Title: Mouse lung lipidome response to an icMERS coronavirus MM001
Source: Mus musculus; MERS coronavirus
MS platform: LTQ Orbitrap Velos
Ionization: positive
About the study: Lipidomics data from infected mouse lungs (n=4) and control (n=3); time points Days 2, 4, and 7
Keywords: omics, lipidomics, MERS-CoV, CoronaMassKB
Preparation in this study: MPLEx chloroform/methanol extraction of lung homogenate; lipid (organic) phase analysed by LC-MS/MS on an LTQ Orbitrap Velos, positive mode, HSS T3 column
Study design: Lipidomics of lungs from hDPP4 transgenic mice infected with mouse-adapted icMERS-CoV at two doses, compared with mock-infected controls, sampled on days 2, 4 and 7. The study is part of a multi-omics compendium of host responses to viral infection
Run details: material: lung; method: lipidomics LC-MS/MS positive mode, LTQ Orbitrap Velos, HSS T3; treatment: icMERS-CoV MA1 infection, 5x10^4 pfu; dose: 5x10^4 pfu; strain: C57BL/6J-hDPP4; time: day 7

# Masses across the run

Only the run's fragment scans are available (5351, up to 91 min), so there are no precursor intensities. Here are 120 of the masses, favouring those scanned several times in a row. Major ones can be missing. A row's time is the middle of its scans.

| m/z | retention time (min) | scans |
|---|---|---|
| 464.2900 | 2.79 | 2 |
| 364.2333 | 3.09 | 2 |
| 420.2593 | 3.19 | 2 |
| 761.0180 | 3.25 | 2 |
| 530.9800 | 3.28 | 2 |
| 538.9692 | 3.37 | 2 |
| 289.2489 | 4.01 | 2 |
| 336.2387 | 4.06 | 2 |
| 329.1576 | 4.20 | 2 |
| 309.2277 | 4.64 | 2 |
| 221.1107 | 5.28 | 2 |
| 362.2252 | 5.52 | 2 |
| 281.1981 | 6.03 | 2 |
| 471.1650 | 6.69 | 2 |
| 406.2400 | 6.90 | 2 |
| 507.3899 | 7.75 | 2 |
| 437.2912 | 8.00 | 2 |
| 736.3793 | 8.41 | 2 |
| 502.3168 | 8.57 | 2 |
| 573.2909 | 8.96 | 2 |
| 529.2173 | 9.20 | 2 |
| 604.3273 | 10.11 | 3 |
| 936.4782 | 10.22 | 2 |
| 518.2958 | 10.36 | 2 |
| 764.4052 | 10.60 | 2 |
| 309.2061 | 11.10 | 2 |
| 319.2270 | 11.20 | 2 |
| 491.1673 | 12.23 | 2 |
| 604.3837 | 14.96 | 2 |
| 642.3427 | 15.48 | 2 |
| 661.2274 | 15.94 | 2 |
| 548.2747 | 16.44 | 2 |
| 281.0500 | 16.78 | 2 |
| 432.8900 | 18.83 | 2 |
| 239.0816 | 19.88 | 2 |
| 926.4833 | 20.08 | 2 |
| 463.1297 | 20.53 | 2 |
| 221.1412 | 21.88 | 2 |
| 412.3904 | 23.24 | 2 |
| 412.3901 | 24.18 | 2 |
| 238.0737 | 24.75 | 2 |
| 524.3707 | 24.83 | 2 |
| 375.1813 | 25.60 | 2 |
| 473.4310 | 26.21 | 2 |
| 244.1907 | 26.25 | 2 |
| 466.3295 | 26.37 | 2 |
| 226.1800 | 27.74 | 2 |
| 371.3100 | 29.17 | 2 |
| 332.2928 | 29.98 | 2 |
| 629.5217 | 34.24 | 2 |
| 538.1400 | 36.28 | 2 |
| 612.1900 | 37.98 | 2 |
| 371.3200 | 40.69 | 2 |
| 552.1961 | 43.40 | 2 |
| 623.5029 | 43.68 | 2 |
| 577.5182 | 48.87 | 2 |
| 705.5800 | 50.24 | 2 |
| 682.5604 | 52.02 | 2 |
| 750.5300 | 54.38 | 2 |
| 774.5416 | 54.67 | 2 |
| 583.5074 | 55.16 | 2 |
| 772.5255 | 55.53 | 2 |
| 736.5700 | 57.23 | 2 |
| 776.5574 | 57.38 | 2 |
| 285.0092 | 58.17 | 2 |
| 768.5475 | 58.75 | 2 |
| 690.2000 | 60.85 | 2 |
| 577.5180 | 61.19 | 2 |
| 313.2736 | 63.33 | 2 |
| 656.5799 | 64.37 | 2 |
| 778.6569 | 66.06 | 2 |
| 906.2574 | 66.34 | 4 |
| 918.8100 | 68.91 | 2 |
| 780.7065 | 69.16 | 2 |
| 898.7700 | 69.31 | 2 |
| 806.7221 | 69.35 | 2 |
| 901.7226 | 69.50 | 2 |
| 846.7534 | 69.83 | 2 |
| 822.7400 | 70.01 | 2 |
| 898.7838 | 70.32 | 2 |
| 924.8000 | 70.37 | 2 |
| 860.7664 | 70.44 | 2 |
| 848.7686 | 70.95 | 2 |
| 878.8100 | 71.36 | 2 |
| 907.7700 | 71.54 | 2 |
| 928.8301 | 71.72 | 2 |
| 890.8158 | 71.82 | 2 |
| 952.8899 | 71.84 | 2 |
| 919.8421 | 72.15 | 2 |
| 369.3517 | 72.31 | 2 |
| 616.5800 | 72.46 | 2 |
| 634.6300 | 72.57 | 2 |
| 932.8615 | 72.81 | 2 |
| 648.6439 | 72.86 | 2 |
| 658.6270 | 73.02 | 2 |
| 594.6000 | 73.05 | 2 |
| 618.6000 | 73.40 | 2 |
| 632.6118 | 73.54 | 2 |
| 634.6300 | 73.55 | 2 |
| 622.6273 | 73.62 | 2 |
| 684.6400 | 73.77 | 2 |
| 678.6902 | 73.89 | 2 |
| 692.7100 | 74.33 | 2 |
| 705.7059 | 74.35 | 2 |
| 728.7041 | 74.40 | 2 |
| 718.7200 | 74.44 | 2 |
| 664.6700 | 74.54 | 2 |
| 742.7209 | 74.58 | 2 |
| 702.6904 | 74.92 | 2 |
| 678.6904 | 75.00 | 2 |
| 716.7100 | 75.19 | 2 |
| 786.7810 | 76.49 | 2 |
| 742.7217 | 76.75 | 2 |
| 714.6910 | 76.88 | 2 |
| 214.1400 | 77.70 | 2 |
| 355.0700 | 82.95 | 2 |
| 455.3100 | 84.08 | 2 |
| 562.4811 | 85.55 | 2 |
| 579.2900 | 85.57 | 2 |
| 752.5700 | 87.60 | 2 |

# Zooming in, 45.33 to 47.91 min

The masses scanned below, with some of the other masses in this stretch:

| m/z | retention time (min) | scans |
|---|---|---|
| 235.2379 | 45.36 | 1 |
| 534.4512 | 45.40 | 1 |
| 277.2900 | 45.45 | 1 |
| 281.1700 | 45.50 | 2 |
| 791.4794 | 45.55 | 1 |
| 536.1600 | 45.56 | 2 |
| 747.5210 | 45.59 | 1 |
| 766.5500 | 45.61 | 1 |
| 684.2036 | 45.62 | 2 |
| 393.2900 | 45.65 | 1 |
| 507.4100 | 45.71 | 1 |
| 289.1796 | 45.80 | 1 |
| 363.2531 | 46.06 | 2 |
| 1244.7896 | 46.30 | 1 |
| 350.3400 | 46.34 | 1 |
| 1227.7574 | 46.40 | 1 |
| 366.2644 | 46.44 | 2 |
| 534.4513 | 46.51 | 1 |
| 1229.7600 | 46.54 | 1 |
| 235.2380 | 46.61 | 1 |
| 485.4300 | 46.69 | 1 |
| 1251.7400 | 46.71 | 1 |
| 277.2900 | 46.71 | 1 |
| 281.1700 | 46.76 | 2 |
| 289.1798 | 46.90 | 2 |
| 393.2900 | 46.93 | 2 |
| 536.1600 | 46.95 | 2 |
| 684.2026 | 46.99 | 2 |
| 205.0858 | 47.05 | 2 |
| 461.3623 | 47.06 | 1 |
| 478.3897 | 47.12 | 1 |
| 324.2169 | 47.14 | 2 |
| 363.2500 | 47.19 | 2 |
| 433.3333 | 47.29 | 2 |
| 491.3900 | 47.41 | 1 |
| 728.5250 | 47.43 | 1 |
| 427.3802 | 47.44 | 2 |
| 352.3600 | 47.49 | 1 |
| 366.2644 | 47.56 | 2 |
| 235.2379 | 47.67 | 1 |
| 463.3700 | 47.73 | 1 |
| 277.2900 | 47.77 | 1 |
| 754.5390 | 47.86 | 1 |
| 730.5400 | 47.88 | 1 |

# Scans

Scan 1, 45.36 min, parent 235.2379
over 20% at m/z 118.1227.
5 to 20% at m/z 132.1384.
Composition C12H31N2O2+; not identified further.
Annotated peaks:
m/z 118.1227 C6H16NO+ (loss of C6H15NO)
m/z 132.1384 C7H18NO+ (loss of C5H13NO)

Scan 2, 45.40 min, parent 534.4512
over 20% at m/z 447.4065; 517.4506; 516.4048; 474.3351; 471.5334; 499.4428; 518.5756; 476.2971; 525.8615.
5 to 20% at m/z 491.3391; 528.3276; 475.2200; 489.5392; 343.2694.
Best ion formula, uncertain: C33H60NO4+.

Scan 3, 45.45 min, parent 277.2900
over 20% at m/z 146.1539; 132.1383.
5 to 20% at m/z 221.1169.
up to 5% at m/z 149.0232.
Not annotated.

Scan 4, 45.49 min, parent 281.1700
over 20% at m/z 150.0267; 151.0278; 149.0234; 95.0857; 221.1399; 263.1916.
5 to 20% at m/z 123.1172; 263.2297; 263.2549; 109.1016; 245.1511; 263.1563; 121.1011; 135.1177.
Low-mass fragments fit 135.1177 C10H15+, 123.1172 C9H15+, 121.1011 C9H13+, 109.1016 C8H13+, 95.0857 C7H11+.

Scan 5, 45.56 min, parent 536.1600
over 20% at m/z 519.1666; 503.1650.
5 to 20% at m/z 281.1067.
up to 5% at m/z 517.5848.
Likely siloxane background ion. A better scan would help confirm this.

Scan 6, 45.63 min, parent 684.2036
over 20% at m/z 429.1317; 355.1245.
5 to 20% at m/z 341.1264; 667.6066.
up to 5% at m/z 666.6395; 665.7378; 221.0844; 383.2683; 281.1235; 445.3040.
Likely siloxane background ion. A better scan would help confirm this.

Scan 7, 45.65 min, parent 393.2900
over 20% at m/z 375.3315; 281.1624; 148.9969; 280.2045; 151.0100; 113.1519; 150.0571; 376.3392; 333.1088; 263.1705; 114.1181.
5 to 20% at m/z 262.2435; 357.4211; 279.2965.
Unassigned.

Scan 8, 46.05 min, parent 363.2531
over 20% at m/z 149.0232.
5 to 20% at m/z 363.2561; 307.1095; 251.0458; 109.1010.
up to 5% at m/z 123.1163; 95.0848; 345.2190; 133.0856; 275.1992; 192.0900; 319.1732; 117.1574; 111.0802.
C22H35O4+; most likely C22H34O4 as [M+H]+. No structure assigned.
Candidates for C22H34O4 [M+H]+, with the chance of each:
Diheptyl phthalate, CCCCCCCOC(=O)c1ccccc1C(=O)OCCCCCCC 0.09
2-tetradecoxycarbonylbenzoic acid, CCCCCCCCCCCCCCOC(=O)c1ccccc1C(=O)O 0.05
Diisoheptyl phthalate, CC(C)CCCCOC(=O)c1ccccc1C(=O)OCCCCC(C)C 0.04
something else 0.82
Annotated peaks:
m/z 95.0848 C7H11+
m/z 109.1010 C8H13+
m/z 123.1163 C9H15+
m/z 149.0232 C8H5O3+
m/z 363.2561 C22H35O4+ precursor

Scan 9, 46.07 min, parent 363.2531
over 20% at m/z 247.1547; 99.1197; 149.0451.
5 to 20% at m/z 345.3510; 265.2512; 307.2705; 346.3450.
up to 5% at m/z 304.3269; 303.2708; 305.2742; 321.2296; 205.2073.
Best ion formula, uncertain: C22H35O4+. Some main peaks are unassigned, so the spectrum may be mixed.

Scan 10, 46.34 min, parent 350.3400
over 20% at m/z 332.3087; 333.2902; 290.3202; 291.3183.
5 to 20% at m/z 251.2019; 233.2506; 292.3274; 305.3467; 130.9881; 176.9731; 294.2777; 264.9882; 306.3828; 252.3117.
Losses from the precursor: C4H8 to 294.2777, C2H4O2 to 290.3202.

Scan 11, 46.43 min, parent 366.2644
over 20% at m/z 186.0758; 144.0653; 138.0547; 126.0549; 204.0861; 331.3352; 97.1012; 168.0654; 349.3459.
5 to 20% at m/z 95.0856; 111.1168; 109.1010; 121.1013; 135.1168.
Low-mass fragments fit 144.0653 C6H10NO3+, 135.1168 C10H15+, 121.1013 C9H13+, 111.1168 C8H15+, 109.1010 C8H13+, 97.1012 C7H13+, 95.0856 C7H11+.

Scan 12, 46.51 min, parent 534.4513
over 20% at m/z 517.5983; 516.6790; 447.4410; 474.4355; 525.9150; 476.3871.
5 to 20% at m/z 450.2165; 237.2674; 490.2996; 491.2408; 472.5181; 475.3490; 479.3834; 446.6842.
Best ion formula, uncertain: C33H60NO4+. Some main peaks are unassigned, so the spectrum may be mixed.

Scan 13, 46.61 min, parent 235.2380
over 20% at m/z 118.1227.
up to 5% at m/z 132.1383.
Composition C12H31N2O2+; not identified further.
Annotated peaks:
m/z 118.1227 C6H16NO+ (loss of C6H15NO)
m/z 132.1383 C7H18NO+ (loss of C5H13NO)

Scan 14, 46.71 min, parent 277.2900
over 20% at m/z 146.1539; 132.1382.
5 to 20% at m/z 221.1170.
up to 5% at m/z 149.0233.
Not annotated.

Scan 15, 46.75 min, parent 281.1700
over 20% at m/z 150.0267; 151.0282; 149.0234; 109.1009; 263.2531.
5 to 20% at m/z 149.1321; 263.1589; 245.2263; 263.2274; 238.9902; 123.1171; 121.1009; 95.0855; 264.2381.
Losses from the precursor: H2O to 263.1589. Low-mass fragments fit 123.1171 C9H15+, 95.0855 C7H11+.

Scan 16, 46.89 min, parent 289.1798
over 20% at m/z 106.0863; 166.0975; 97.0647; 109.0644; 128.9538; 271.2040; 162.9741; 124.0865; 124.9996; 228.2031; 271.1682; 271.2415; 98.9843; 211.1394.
Best ion formula, uncertain: C18H25O3+.

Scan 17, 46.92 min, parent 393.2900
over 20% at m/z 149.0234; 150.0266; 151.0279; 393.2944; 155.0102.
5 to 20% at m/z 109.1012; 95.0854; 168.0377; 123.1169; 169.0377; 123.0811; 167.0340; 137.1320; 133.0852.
Low-mass fragments fit 137.1320 C10H17+, 123.1169 C9H15+, 123.0811 C8H11O+, 109.1012 C8H13+, 95.0854 C7H11+.

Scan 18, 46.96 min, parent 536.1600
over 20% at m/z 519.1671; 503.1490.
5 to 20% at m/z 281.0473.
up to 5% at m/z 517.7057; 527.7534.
Likely siloxane background ion. A better scan would help confirm this.

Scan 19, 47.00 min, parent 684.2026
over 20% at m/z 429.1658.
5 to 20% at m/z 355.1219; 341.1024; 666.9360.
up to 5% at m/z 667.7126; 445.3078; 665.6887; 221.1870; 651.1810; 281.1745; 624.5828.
Likely siloxane background ion. A better scan would help confirm this.

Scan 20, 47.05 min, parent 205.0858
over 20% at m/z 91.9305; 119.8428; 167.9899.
Best ion formula, uncertain: C12H13O3+.

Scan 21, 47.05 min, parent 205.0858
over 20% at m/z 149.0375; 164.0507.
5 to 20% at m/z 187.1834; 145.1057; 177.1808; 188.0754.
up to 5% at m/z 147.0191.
C12H13O3+; most likely C12H12O3 as [M+H]+. No structure assigned.

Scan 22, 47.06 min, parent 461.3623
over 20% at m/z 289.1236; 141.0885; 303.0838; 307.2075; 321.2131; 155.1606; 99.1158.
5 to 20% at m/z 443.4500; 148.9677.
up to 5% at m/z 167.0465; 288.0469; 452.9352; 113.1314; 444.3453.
Best ion formula, uncertain: C29H49O4+. A better scan would help confirm this. Some main peaks are unassigned, so the spectrum may be mixed.

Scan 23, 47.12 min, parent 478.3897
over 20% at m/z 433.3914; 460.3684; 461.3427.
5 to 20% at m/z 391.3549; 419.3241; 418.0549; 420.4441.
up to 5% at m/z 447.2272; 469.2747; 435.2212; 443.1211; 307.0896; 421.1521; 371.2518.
Best ion formula, uncertain: C29H52NO4+.
Annotated peaks:
m/z 391.3549 C26H47O2+ (loss of C3H5NO2)
m/z 433.3914 C28H51NO2+•

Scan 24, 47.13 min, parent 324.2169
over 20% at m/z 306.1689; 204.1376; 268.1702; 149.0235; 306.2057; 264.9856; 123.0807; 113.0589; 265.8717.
Best ion formula, uncertain: C18H30NO4+.

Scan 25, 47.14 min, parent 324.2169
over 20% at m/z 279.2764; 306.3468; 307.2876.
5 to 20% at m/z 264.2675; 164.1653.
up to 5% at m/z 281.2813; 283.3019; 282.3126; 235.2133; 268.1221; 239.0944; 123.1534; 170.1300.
Best ion formula, uncertain: C18H30NO4+. A better scan would help confirm this.

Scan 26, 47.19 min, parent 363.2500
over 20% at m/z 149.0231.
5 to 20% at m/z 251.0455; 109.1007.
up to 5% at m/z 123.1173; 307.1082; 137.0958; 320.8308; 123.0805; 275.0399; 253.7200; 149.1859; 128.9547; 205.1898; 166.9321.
C22H35O4+; most likely C22H34O4 as [M+H]+. No structure assigned.
Candidates for C22H34O4 [M+H]+, with the chance of each:
Diheptyl phthalate, CCCCCCCOC(=O)c1ccccc1C(=O)OCCCCCCC 0.09
2-tetradecoxycarbonylbenzoic acid, CCCCCCCCCCCCCCOC(=O)c1ccccc1C(=O)O 0.05
Diisoheptyl phthalate, CC(C)CCCCOC(=O)c1ccccc1C(=O)OCCCCC(C)C 0.04
something else 0.82
Annotated peaks:
m/z 109.1007 C8H13+
m/z 123.0805 C8H11O+
m/z 123.1173 C9H15+
m/z 137.0958 C9H13O+
m/z 149.0231 C8H5O3+

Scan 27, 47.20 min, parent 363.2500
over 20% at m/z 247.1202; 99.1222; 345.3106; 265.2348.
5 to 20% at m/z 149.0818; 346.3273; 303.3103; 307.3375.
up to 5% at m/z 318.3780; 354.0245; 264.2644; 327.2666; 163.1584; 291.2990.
Composition C22H35O4+; not identified further. A better scan would help confirm this. Some main peaks are unassigned, so the spectrum may be mixed.

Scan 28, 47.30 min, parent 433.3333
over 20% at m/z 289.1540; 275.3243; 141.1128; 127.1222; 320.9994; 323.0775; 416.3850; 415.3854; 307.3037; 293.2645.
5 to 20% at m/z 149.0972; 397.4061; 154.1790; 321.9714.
Low-mass fragments fit 141.1128 C6H13N4+, 127.1222 C7H15N2+.

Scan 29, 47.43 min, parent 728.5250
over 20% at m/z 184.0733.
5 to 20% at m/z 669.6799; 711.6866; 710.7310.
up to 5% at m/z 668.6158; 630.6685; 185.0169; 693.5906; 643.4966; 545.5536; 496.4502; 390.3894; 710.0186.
[M+H]+ of PC 32:3, C40H74NO8P (rule-based lipid annotation).
Annotated peaks:
m/z 184.0733 C5H15NO4P+

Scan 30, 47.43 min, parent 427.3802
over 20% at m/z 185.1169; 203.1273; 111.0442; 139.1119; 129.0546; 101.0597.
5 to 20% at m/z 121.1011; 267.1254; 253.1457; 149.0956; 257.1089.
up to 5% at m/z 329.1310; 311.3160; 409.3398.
C26H51O4+; most likely C26H50O4 as [M+H]+. No structure assigned. Likely class: Fatty Acyls.
Candidates for C26H50O4 [M+H]+, with the chance of each:
bis (2ethylhexyl) sebacate, CCCCC(CC)COC(=O)CCCCCCCCC(=O)OCC(CC)CCCC 0.22
Dioctyl sebacate, CCCCCCCCOC(=O)CCCCCCCCC(=O)OCCCCCCCC 0.09
something else 0.69
Annotated peaks:
m/z 101.0597 C5H9O2+
m/z 111.0442 C6H7O2+
m/z 121.1011 C9H13+
m/z 129.0546 C6H9O3+
m/z 139.1119 C9H15O+
m/z 149.0956 C10H13O+
m/z 185.1169 C10H17O3+
m/z 203.1273 C10H19O4+

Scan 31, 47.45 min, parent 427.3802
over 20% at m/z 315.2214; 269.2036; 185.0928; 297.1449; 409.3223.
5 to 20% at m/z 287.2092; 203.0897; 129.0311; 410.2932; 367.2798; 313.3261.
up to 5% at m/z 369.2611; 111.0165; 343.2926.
Composition C26H51O4+; not identified further. A better scan would help confirm this. Some main peaks are unassigned, so the spectrum may be mixed.

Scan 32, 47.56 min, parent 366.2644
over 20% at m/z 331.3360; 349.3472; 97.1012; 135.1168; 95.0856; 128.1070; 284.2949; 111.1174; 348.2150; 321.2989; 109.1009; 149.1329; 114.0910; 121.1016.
Best ion formula, uncertain: C21H36NO4+.

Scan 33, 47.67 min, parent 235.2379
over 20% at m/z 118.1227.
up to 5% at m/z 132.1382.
Composition C12H31N2O2+; not identified further.
Annotated peaks:
m/z 118.1227 C6H16NO+ (loss of C6H15NO)
m/z 132.1382 C7H18NO+ (loss of C5H13NO)

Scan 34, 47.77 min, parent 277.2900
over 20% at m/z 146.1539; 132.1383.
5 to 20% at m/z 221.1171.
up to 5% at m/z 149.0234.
No confident match or formula.

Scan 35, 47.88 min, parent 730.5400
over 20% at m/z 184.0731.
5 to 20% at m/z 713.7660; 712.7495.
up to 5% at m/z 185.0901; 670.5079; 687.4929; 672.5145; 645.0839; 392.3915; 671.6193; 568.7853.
Lipid: PC 32:2 (C40H76NO8P, [M+H]+).
Annotated peaks:
m/z 184.0731 C5H15NO4P+

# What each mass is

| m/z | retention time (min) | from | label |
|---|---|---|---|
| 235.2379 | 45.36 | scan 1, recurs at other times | C12H31N2O2+ (perhaps background, or a peak's tail) |
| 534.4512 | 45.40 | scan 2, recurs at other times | tentatively C33H60NO4+ (perhaps background, or a peak's tail) |
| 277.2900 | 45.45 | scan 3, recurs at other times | unknown (perhaps background, or a peak's tail) |
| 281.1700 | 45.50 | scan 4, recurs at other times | unknown (perhaps background, or a peak's tail) |
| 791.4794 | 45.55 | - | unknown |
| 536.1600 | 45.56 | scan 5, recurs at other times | probably a siloxane background ion (perhaps background, or a peak's tail) |
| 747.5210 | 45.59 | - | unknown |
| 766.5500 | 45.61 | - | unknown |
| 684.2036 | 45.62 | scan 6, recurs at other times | probably a siloxane background ion (perhaps background, or a peak's tail) |
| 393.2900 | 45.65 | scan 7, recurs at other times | unknown (perhaps background, or a peak's tail) |
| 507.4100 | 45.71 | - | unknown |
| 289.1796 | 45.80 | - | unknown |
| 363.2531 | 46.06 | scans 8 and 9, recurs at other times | probably C22H34O4 [M+H]+ (perhaps background, or a peak's tail) |
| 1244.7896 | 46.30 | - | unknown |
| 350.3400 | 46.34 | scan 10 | unknown |
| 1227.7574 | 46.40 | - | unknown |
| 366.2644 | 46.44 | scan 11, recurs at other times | unknown (perhaps background, or a peak's tail) |
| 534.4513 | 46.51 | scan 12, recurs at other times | tentatively C33H60NO4+ (the spectrum may be mixed) (perhaps background, or a peak's tail) |
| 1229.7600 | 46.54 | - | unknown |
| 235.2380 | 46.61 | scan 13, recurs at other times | C12H31N2O2+ (perhaps background, or a peak's tail) |
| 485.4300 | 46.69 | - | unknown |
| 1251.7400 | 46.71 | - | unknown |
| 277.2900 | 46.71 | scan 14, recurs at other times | unknown (perhaps background, or a peak's tail) |
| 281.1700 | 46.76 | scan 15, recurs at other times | unknown (perhaps background, or a peak's tail) |
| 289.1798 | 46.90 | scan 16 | tentatively C18H25O3+ |
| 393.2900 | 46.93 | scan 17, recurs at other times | unknown (perhaps background, or a peak's tail) |
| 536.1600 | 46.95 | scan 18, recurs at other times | probably a siloxane background ion (perhaps background, or a peak's tail) |
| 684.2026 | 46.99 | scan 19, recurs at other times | probably a siloxane background ion (perhaps background, or a peak's tail) |
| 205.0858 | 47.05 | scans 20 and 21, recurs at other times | probably C12H12O3 [M+H]+ (perhaps background, or a peak's tail) |
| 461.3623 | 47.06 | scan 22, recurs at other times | tentatively C29H49O4+ (the spectrum may be mixed) (perhaps background, or a peak's tail) |
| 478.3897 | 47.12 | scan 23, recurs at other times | tentatively C29H52NO4+ (perhaps background, or a peak's tail) |
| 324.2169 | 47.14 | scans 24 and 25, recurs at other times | tentatively C18H30NO4+ (perhaps background, or a peak's tail) |
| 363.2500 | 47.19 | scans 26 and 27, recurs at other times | probably C22H34O4 [M+H]+ (perhaps background, or a peak's tail) |
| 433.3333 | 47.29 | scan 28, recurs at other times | unknown (perhaps background, or a peak's tail) |
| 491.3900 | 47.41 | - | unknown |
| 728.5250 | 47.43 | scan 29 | PC 32:3, C40H74NO8P [M+H]+ |
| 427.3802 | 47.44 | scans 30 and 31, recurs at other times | probably C26H50O4 [M+H]+ (perhaps background, or a peak's tail) |
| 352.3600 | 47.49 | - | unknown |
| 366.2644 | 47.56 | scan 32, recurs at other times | tentatively C21H36NO4+ (perhaps background, or a peak's tail) |
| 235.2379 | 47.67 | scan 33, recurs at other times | C12H31N2O2+ (perhaps background, or a peak's tail) |
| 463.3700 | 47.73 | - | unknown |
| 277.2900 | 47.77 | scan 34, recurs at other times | unknown (perhaps background, or a peak's tail) |
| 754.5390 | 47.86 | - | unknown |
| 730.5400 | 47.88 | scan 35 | PC 32:2, C40H76NO8P [M+H]+ |